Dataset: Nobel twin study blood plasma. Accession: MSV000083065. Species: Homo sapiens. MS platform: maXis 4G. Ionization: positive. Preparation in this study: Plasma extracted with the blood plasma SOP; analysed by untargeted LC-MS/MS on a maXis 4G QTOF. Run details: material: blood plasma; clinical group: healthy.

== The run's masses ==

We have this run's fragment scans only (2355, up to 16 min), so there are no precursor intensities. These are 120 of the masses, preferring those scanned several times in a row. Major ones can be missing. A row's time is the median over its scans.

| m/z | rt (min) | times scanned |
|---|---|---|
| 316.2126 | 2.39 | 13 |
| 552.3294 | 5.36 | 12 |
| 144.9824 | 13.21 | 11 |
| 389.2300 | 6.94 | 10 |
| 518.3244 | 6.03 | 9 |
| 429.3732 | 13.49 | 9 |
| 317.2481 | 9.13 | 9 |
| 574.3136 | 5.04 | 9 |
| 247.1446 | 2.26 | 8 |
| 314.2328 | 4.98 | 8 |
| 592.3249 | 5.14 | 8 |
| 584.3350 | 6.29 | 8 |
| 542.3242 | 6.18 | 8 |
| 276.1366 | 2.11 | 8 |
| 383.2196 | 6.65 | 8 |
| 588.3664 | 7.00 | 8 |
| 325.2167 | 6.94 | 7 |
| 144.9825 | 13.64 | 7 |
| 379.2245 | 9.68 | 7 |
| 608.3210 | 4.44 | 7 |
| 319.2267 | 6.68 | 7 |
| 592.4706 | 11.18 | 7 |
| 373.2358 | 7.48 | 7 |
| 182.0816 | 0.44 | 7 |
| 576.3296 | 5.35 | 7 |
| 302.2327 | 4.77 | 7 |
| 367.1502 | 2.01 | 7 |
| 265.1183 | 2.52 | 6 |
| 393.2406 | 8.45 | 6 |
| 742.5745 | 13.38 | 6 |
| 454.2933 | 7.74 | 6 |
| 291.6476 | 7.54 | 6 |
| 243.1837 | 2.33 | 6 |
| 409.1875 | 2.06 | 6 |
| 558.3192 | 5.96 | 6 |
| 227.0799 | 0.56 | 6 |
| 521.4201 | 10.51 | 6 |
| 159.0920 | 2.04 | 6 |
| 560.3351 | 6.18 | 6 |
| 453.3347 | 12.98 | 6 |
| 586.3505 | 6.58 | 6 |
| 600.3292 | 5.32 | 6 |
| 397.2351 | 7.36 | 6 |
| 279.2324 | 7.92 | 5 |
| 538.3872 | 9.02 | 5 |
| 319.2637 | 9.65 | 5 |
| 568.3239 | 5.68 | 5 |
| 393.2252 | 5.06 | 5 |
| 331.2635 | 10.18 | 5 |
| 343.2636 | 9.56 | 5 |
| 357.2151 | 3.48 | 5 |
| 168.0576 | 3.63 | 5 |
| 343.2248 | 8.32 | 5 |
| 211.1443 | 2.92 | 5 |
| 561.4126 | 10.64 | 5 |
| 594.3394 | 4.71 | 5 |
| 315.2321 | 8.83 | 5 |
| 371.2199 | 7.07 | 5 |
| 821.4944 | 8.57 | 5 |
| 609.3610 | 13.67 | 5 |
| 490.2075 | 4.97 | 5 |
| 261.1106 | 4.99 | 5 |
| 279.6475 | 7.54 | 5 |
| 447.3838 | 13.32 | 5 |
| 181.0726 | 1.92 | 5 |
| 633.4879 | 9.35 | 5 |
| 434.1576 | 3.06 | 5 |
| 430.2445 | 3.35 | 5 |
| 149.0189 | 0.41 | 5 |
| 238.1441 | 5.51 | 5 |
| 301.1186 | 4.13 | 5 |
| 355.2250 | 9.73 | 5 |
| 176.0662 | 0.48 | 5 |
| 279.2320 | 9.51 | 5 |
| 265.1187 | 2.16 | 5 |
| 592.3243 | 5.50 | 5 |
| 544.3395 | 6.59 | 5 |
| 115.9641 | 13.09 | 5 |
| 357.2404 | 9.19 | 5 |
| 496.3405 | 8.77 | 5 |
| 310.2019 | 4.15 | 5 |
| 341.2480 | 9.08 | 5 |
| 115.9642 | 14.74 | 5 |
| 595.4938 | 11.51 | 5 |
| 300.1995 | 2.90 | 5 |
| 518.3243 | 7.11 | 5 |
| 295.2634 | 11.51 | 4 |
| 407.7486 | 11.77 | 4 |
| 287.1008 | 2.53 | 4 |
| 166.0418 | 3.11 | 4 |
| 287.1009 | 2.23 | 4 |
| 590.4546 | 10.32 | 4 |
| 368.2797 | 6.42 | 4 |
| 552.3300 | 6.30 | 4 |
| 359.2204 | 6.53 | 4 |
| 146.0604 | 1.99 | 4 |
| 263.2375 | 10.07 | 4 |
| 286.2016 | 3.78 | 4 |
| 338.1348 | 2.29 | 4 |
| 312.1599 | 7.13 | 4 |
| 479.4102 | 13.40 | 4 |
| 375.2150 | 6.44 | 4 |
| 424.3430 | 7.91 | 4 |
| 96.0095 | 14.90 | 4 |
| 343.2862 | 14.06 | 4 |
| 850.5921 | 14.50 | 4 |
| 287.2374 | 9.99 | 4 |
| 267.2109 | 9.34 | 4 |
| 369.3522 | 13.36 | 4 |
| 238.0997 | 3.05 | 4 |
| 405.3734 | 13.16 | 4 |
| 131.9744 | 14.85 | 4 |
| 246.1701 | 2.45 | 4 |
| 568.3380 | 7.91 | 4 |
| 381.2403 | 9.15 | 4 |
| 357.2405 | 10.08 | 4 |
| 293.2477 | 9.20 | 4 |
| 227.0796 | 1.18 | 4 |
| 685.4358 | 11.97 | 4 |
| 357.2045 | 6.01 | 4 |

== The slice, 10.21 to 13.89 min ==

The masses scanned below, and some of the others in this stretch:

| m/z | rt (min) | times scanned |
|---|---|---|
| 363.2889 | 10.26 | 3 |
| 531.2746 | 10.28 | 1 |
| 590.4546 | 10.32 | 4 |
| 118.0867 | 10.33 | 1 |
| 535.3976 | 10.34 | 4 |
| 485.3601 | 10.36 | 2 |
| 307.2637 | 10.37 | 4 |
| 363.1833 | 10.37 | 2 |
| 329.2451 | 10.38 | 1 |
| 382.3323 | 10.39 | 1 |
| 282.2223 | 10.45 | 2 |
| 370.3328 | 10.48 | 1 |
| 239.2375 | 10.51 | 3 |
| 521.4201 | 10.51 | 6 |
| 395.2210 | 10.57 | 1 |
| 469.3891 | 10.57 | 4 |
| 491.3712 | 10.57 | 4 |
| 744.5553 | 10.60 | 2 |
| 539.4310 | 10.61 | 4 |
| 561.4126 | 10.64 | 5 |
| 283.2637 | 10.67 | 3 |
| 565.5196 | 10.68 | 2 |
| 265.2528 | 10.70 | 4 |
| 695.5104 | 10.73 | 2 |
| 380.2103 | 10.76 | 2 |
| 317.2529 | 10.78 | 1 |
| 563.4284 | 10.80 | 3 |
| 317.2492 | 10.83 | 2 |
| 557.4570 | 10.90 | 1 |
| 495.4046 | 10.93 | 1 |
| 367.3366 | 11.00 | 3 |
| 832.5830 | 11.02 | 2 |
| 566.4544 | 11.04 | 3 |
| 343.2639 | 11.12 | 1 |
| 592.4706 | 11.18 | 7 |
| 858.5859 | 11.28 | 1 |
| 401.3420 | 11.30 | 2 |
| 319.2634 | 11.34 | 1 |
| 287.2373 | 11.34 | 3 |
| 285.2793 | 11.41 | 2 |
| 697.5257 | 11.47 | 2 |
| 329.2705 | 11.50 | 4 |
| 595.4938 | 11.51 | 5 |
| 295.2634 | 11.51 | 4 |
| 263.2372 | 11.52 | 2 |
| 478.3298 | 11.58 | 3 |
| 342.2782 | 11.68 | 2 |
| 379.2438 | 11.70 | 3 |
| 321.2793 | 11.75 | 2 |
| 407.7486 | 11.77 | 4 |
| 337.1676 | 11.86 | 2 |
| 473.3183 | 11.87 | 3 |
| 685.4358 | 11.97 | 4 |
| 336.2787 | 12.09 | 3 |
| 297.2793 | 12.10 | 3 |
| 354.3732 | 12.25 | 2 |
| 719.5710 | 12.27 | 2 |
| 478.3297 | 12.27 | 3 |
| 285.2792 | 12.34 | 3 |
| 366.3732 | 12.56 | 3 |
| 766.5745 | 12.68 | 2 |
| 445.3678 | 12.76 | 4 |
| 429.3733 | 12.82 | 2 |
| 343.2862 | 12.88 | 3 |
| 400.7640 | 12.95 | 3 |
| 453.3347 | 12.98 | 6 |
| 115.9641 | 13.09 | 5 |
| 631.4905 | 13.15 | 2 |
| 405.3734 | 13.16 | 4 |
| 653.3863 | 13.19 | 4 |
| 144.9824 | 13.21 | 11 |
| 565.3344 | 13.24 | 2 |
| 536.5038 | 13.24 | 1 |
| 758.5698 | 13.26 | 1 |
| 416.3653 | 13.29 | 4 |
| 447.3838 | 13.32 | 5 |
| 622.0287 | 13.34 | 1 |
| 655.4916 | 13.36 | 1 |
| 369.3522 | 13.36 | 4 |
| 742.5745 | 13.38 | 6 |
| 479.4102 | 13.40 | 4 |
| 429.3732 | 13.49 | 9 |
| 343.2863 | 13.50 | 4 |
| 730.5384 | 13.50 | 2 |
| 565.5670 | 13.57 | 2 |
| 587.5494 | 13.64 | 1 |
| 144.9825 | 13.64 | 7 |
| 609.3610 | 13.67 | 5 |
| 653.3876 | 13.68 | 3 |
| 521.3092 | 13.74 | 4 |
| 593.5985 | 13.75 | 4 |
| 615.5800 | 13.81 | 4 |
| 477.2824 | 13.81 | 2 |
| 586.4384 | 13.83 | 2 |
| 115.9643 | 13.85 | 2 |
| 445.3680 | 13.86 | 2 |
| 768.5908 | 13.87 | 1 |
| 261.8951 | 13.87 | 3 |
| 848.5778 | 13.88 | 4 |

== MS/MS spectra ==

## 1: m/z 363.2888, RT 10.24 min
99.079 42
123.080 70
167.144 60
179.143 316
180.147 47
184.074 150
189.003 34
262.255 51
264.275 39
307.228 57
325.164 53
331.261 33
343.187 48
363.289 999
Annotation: No annotation.

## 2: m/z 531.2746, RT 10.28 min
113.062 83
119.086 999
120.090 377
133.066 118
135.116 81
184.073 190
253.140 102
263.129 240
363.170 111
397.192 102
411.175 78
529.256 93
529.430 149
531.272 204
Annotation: By mass alone: 119.086 C9H11+.

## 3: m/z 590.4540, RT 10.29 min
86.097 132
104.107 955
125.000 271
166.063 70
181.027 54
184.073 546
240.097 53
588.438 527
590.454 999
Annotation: Tentatively the lipid LPC O-24:2 (C32H64NO6P, [M+H]+). Confidence 0.52.
Assigned peaks: 590.454 C32H65NO6P+ precursor; 184.073 C5H15NO4P+; 166.063 C5H13NO3P+; 125.000 C2H6O4P+; 104.107 C5H14NO+; 86.097 C5H12N+

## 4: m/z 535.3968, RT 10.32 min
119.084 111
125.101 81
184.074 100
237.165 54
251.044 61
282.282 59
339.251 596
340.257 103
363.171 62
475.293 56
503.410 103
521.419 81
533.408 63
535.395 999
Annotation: Best ion formula, uncertain: C30H56NaO6+. A better scan would help confirm this. Confidence 0.75.
Assigned peaks: 535.395 C30H56NaO6+ precursor; 339.251 C18H36NaO4+; 237.165 C18H21+

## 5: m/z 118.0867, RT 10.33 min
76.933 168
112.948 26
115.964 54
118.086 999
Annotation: Ion formula C5H12NO2+; adduct and structure open. A better scan would help confirm this.

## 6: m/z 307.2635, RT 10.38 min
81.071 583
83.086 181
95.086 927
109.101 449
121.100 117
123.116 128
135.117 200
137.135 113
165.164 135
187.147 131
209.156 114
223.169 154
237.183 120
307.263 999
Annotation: Likely formula C20H34O2 ([M+H]+, ion C20H35O2+). Confidence 0.81.
Assigned peaks: 307.263 C20H35O2+ precursor; 223.169 C14H23O2+ (loss of C6H12); 165.164 C12H21+; 135.117 C10H15+; 109.101 C8H13+; 95.086 C7H11+; 83.086 C6H11+

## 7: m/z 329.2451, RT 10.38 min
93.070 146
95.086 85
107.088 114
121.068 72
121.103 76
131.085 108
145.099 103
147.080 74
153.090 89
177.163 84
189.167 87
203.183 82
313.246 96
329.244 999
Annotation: Elutes with scan 6, and together they fit one molecule, C20H34O2, as [M+H]+ there and [M+Na]+ here. The ion is then C20H34NaO2+.

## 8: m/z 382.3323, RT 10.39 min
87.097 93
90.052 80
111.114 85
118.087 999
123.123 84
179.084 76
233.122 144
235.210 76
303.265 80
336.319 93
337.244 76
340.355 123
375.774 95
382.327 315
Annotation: Ion formula C23H44NO3+; adduct and structure open.

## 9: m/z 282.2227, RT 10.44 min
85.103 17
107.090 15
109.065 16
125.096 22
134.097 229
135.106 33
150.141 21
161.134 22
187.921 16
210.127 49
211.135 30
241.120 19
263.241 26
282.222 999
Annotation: Likely formula C20H27N ([M+H]+, ion C20H28N+). A better scan would help confirm this. Confidence 0.74.
Assigned peaks: 282.222 C20H28N+ precursor; 211.135 C15H17N+•; 210.127 C15H16N+ (loss of C5H12); 161.134 C12H17+; 134.097 C9H12N+

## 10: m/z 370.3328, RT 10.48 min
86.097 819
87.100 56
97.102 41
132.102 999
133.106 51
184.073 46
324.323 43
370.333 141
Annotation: Ion formula C22H44NO3+; adduct and structure open. A better scan would help confirm this. Confidence 0.97.
Assigned peaks: 370.333 C22H44NO3+ precursor; 132.102 C6H14NO2+; 97.102 C7H13+; 86.097 C5H12N+

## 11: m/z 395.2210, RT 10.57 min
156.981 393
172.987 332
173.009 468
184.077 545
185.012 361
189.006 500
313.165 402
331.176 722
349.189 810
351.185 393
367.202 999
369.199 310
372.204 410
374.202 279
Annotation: Probably not a sample metabolite as such: iron adduct ion, FeC17H38N3O2Na+. Confidence 0.70.

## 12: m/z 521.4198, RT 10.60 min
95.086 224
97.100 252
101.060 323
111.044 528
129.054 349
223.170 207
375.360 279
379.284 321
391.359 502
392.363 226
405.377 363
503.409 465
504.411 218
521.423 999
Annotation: Neutral losses: H2O to 503.409. By mass alone: 111.044 C6H7O2+, 101.060 C5H9O2+, 95.086 C7H11+.

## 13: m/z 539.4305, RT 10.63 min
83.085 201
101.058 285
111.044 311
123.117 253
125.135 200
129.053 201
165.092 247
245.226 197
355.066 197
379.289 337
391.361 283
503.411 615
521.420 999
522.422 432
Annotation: Best ion formula, uncertain: C32H59O6+.

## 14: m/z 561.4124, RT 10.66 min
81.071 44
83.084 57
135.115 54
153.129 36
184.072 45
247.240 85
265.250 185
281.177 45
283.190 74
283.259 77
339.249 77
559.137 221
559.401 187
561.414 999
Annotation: Best ion formula, uncertain: C32H58NaO6+. This ion alone may not settle the call.

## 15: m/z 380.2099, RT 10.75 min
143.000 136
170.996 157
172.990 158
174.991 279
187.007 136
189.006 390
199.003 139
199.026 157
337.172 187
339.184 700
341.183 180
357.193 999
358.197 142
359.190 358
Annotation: Likely metal adduct ion. Confidence 0.67.

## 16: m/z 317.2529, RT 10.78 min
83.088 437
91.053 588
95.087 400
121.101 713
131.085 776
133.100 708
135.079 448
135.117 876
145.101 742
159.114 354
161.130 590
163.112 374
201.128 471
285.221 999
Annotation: Unknown.

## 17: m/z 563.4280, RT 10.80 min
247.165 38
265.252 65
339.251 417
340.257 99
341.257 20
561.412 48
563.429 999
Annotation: Likely formula C32H60O6 ([M+Na]+, ion C32H60NaO6+). A better scan would help confirm this. Confidence 0.72.
Assigned peaks: 563.429 C32H60NaO6+ precursor; 339.251 C18H36NaO4+

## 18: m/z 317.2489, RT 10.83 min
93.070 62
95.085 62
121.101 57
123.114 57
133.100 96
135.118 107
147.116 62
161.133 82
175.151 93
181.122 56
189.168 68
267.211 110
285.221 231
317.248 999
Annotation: Tentatively the lipid FA 20:5 methyl ester (C21H32O2, [M+H]+). Confidence 0.55.
Assigned peaks: 317.248 C21H33O2+ precursor; 285.221 C20H29O+ (loss of CH4O); 267.211 C20H27+; 181.122 C11H17O2+; 161.133 C12H17+; 147.116 C11H15+; 135.118 C10H15+; 121.101 C9H13+; 95.085 C7H11+; 93.070 C7H9+

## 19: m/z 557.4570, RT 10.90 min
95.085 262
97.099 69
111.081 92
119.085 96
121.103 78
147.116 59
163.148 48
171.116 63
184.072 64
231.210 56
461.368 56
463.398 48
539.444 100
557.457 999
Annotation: Best ion formula, uncertain: C36H61O4+.

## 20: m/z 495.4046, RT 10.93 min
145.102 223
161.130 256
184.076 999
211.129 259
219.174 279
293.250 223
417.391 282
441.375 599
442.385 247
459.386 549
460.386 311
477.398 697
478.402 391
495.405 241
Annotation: By mass alone: 145.102 C11H13+.

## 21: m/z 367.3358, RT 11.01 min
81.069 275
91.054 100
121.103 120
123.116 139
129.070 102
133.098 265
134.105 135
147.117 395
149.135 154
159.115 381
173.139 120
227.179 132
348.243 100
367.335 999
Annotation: [M+H-2H2O]+ of C27H46O2; a weak lead is cholest-5-ene-3beta,24-diol, CC(C)C(O)CCC(C)C1CCC2C3CC=C4CC(O)CCC4(C)C3CCC12C or something close to it.

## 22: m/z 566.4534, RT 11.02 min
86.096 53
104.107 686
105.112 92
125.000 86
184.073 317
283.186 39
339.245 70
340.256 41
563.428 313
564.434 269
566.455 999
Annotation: By mass alone: 104.107 C5H14NO+, 86.096 C5H12N+. Often a marker: 104.107 (choline); isomers are possible.

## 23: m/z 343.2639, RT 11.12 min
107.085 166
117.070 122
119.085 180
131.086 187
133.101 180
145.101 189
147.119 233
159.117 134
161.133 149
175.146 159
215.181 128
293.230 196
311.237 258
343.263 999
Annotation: Ion formula C23H35O2+; adduct and structure open. A better scan would help confirm this. Confidence 0.95.
Assigned peaks: 343.263 C23H35O2+ precursor; 311.237 C22H31O+ (loss of CH4O); 161.133 C12H17+; 159.117 C12H15+; 145.101 C11H13+; 133.101 C10H13+; 131.086 C10H11+; 119.085 C9H11+; 117.070 C9H9+; 107.085 C8H11+

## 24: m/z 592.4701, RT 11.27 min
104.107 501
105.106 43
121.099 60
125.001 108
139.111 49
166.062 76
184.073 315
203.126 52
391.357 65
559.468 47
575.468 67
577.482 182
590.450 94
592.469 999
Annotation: Likely the lipid LPC O-24:1 (C32H66NO6P, [M+H]+).

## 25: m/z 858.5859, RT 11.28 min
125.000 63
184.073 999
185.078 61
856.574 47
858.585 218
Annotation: Likely formula C46H84NO11P ([M+H]+, ion C46H85NO11P+). Confidence 0.77. Likely class: Glycerophospholipids.
Assigned peaks: 858.585 C46H85NO11P+ precursor; 184.073 C5H15NO4P+; 125.000 C2H6O4P+
Ranked candidates for C46H84NO11P [M+H]+: CCC=CCC(C=CC1C2CC(OO2)C1CC=CCCCC(=O)OC(COCCCCCCCCCCCCCCCCCC)COP(=O)([O-])OCC[N+](C)(C)C)OO (5%); CCCCCCCCCCCCCCCCCC(=O)OCC(COP(=O)([O-])OCC[N+](C)(C)C)OC(=O)CCCC=CCC1C(O)CC(=O)C1C=CC(O)CCCCC (4%); none of these (91%)

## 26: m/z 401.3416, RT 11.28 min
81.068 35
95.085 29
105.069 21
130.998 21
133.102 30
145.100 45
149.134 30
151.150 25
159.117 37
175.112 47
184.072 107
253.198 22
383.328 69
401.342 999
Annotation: By mass alone: 159.117 C12H15+, 133.102 C10H13+.

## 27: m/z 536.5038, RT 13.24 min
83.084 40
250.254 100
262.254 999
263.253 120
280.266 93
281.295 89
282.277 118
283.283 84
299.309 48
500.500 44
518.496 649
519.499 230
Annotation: Ion formula C34H66NO3+; adduct and structure open. A better scan would help confirm this.

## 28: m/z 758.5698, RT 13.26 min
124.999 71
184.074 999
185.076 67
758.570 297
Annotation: Tentatively the lipid PC 34:2 (C42H80NO8P, [M+H]+). Confidence 0.54.
Assigned peaks: 758.570 C42H81NO8P+ precursor; 184.074 C5H15NO4P+; 124.999 C2H6O4P+

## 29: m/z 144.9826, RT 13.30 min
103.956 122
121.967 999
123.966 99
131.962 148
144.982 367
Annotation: Likely inorganic or metal-containing ion. Confidence 0.80.

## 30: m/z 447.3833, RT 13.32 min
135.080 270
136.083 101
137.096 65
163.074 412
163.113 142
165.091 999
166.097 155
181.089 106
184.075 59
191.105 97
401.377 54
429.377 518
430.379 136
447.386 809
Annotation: Ion formula C29H51O3+; adduct and structure open. A better scan would help confirm this.

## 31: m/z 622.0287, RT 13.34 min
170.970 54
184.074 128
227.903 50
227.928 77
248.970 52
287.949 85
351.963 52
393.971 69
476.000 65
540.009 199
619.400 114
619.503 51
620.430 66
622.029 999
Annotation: No confident match or formula.

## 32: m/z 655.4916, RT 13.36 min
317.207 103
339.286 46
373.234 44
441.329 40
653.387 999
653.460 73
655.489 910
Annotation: Best ion formula, uncertain: C39H68NaO6+. The call may need more than this one scan.

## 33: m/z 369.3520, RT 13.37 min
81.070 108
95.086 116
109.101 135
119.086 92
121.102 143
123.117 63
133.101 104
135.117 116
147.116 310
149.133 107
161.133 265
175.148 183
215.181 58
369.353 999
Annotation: [M+H-2H2O]+ of C27H48O2; a weak lead is 5-beta-cholestan-3-beta,6-beta-diol, CC(C)CCCC(C)C1CCC2C3CC(O)C4CC(O)CCC4(C)C3CCC12C or something close to it. Confidence 0.68. Likely class: Steroids and steroid derivatives.
Assigned peaks: 369.353 C27H45+ precursor; 175.148 C13H19+; 161.133 C12H17+; 149.133 C11H17+; 147.116 C11H15+; 135.117 C10H15+; 133.101 C10H13+; 123.117 C9H15+; 121.102 C9H13+; 119.086 C9H11+; 109.101 C8H13+; 95.086 C7H11+; 81.070 C6H9+

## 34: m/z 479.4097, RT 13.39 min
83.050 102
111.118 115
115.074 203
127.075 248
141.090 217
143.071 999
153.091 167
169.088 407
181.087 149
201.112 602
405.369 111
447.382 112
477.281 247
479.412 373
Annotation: By mass alone: 143.071 C7H11O3+, 111.118 C8H15+.

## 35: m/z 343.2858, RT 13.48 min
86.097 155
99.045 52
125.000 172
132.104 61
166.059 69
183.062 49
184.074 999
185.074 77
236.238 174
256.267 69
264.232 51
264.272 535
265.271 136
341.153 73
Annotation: By mass alone: 99.045 C5H7O2+, 86.097 C5H12N+.

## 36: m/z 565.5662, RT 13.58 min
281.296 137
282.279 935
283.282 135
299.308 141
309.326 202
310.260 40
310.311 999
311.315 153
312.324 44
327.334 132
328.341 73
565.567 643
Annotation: Best ion formula, uncertain: C36H73N2O2+. The call may need more than this one scan. Confidence 0.83.
Assigned peaks: 565.567 C36H73N2O2+ precursor; 310.311 C20H40NO+; 282.279 C18H36NO+; 281.296 C18H37N2+
Ranked candidates for C36H72N2O2 [M+H]+: N-[2-(hexadecanoylamino)ethyl]octadecanamide, CCCCCCCCCCCCCCCCCC(=O)NCCNC(=O)CCCCCCCCCCCCCCC (11%); CCCCCCCCCCCCCCCC(=O)NCCN(CC)C(=O)CCCCCCCCCCCCCCC (in silico) (5%); none of these (84%)

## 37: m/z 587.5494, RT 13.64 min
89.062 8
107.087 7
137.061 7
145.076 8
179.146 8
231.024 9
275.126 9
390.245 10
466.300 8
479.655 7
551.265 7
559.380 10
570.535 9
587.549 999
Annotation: Ion formula C36H72N2NaO2+; adduct and structure open. This ion alone may not settle the call.

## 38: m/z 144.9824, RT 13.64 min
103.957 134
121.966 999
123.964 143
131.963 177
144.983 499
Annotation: Likely inorganic or metal-containing ion. Confidence 0.80.

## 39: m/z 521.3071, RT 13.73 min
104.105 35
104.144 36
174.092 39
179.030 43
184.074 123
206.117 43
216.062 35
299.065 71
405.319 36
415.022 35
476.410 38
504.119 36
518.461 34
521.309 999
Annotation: Likely siloxane background ion. A better scan would help confirm this. Confidence 0.89.

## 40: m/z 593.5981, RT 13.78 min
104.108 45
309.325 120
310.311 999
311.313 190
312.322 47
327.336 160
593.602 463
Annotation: [M+H]+ of C38H76N2O2; a weak lead is CCCCCCCCCCCCCCCCCC(=O)NCCNC(=O)CCCCCCCCCCCCCCCCC or something close to it. A better scan would help confirm this. Confidence 0.62.
Assigned peaks: 593.602 C38H77N2O2+ precursor; 327.336 C20H43N2O+; 310.311 C20H40NO+; 104.108 C5H14NO+

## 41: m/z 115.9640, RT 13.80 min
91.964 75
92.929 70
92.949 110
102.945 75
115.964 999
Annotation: Likely inorganic or metal-containing ion. Confidence 0.65.

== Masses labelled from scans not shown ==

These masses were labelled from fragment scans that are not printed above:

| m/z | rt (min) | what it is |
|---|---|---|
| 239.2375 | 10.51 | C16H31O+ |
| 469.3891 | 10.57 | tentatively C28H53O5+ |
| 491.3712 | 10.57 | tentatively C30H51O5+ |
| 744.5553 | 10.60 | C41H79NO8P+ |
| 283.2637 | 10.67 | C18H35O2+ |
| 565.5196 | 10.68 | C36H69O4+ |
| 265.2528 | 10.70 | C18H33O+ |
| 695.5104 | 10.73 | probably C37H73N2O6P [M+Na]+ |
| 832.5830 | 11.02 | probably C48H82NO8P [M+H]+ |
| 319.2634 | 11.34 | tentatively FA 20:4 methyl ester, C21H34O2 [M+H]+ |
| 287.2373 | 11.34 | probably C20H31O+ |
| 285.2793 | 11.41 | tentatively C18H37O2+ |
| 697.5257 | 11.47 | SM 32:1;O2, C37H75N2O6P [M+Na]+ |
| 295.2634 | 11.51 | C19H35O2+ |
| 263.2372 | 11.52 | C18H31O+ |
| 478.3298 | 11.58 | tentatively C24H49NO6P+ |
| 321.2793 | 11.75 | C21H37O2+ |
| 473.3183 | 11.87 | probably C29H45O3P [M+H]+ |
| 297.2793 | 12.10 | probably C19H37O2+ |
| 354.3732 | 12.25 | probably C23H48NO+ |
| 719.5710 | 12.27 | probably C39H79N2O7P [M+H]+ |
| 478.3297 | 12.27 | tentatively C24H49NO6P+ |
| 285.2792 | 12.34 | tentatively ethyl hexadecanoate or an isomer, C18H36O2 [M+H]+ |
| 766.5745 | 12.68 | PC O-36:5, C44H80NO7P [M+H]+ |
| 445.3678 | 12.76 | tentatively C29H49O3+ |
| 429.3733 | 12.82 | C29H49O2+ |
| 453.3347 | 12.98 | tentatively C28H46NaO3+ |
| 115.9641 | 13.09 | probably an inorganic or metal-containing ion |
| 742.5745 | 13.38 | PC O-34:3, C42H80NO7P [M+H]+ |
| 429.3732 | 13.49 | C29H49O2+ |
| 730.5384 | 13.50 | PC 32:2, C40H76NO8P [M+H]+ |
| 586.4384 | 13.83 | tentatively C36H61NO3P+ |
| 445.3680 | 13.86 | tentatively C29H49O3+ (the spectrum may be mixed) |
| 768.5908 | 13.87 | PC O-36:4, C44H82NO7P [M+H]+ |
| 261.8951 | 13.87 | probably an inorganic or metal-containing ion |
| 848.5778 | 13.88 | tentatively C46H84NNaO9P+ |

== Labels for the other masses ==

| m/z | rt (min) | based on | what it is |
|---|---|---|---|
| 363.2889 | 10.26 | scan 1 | unknown |
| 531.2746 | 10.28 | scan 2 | unknown |
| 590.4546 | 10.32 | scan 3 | tentatively LPC O-24:2, C32H64NO6P [M+H]+ |
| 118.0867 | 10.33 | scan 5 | probably C5H12NO2+ |
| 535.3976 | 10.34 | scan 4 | tentatively C30H56NaO6+ |
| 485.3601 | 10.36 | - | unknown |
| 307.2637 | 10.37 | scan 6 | probably C20H34O2 [M+H]+ |
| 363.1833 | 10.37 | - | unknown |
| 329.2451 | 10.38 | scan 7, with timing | probably [M+Na]+ of the molecule that gives 307.2637 (C20H34O2) |
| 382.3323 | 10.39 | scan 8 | probably C23H44NO3+ |
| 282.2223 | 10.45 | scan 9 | probably C20H27N [M+H]+ |
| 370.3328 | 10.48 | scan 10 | probably C22H44NO3+ |
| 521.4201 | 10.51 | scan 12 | unknown |
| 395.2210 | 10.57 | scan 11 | probably an iron adduct ion |
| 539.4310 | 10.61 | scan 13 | tentatively C32H59O6+ |
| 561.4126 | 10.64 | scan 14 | tentatively C32H58NaO6+ |
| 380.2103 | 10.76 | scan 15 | probably a metal adduct ion |
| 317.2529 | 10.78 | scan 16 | unknown |
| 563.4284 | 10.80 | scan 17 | probably C32H60O6 [M+Na]+ |
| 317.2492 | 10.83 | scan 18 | tentatively FA 20:5 methyl ester, C21H32O2 [M+H]+ |
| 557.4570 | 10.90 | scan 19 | tentatively C36H61O4+ |
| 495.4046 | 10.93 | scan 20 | unknown |
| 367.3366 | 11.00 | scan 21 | tentatively cholest-5-ene-3beta,24-diol or an isomer, C27H46O2 [M+H-2H2O]+ |
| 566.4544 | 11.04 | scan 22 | unknown |
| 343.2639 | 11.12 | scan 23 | probably C23H35O2+ |
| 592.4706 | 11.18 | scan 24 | likely LPC O-24:1, C32H66NO6P [M+H]+ |
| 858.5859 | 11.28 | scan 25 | probably C46H84NO11P [M+H]+ |
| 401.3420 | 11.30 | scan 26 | unknown |
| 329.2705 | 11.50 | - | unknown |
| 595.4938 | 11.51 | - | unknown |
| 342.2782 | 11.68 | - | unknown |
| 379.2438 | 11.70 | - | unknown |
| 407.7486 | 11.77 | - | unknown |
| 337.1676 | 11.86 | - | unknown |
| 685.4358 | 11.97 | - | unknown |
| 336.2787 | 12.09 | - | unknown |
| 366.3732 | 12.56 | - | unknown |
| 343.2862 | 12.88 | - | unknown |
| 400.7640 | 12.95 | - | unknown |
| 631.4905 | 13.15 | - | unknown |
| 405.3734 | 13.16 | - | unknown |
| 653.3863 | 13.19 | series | likely a PEG-type polymer or detergent, one of a series 44.026 Da apart in neutral mass |
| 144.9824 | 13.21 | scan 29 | probably an inorganic or metal-containing ion |
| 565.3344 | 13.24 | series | likely a PEG-type polymer or detergent, one of a series 44.026 Da apart in neutral mass |
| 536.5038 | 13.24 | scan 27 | probably C34H66NO3+ |
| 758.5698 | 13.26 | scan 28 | tentatively PC 34:2, C42H80NO8P [M+H]+ |
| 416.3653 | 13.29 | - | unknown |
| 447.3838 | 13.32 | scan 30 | probably C29H51O3+ |
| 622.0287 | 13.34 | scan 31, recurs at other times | unknown (perhaps background, or a peak's tail) |
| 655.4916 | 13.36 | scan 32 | tentatively C39H68NaO6+ |
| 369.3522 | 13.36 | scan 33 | tentatively 5-beta-cholestan-3-beta,6-beta-diol or an isomer, C27H48O2 [M+H-2H2O]+ |
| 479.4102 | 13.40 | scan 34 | unknown |
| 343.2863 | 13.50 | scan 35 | unknown |
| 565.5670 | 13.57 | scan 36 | tentatively C36H73N2O2+ |
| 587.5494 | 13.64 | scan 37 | probably C36H72N2NaO2+ |
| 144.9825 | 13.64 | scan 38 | probably an inorganic or metal-containing ion |
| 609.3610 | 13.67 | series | likely a PEG-type polymer or detergent, one of a series 44.026 Da apart in neutral mass |
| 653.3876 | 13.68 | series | likely a PEG-type polymer or detergent, one of a series 44.026 Da apart in neutral mass |
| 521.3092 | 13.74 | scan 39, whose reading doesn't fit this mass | likely a PEG-type polymer or detergent, one of a series 44.026 Da apart in neutral mass |
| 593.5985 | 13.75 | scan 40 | tentatively CCCCCCCCCCCCCCCCCC(=O)NCCNC(=O)CCCCCCCCCCCCCCCCC or an isomer, C38H76N2O2 [M+H]+, usually a lab contaminant |
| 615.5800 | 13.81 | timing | probably [M+Na]+ of the molecule that gives 593.5985 (C38H76N2O2), usually a lab contaminant |
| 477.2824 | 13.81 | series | likely a PEG-type polymer or detergent, one of a series 44.026 Da apart in neutral mass |
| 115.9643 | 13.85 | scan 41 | probably an inorganic or metal-containing ion |

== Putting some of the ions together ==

- At 10.37 min, 2 masses probably come from one molecule, C20H34O2: 307.2637 [M+H]+ and 329.2451 [M+Na]+.
- At 13.75 min, 2 masses probably come from one molecule, tentatively CCCCCCCCCCCCCCCCCC(=O)NCCNC(=O)CCCCCCCCCCCCCCCCC or an isomer (C38H76N2O2), usually a lab contaminant: 593.5985 [M+H]+ and 615.5800 [M+Na]+.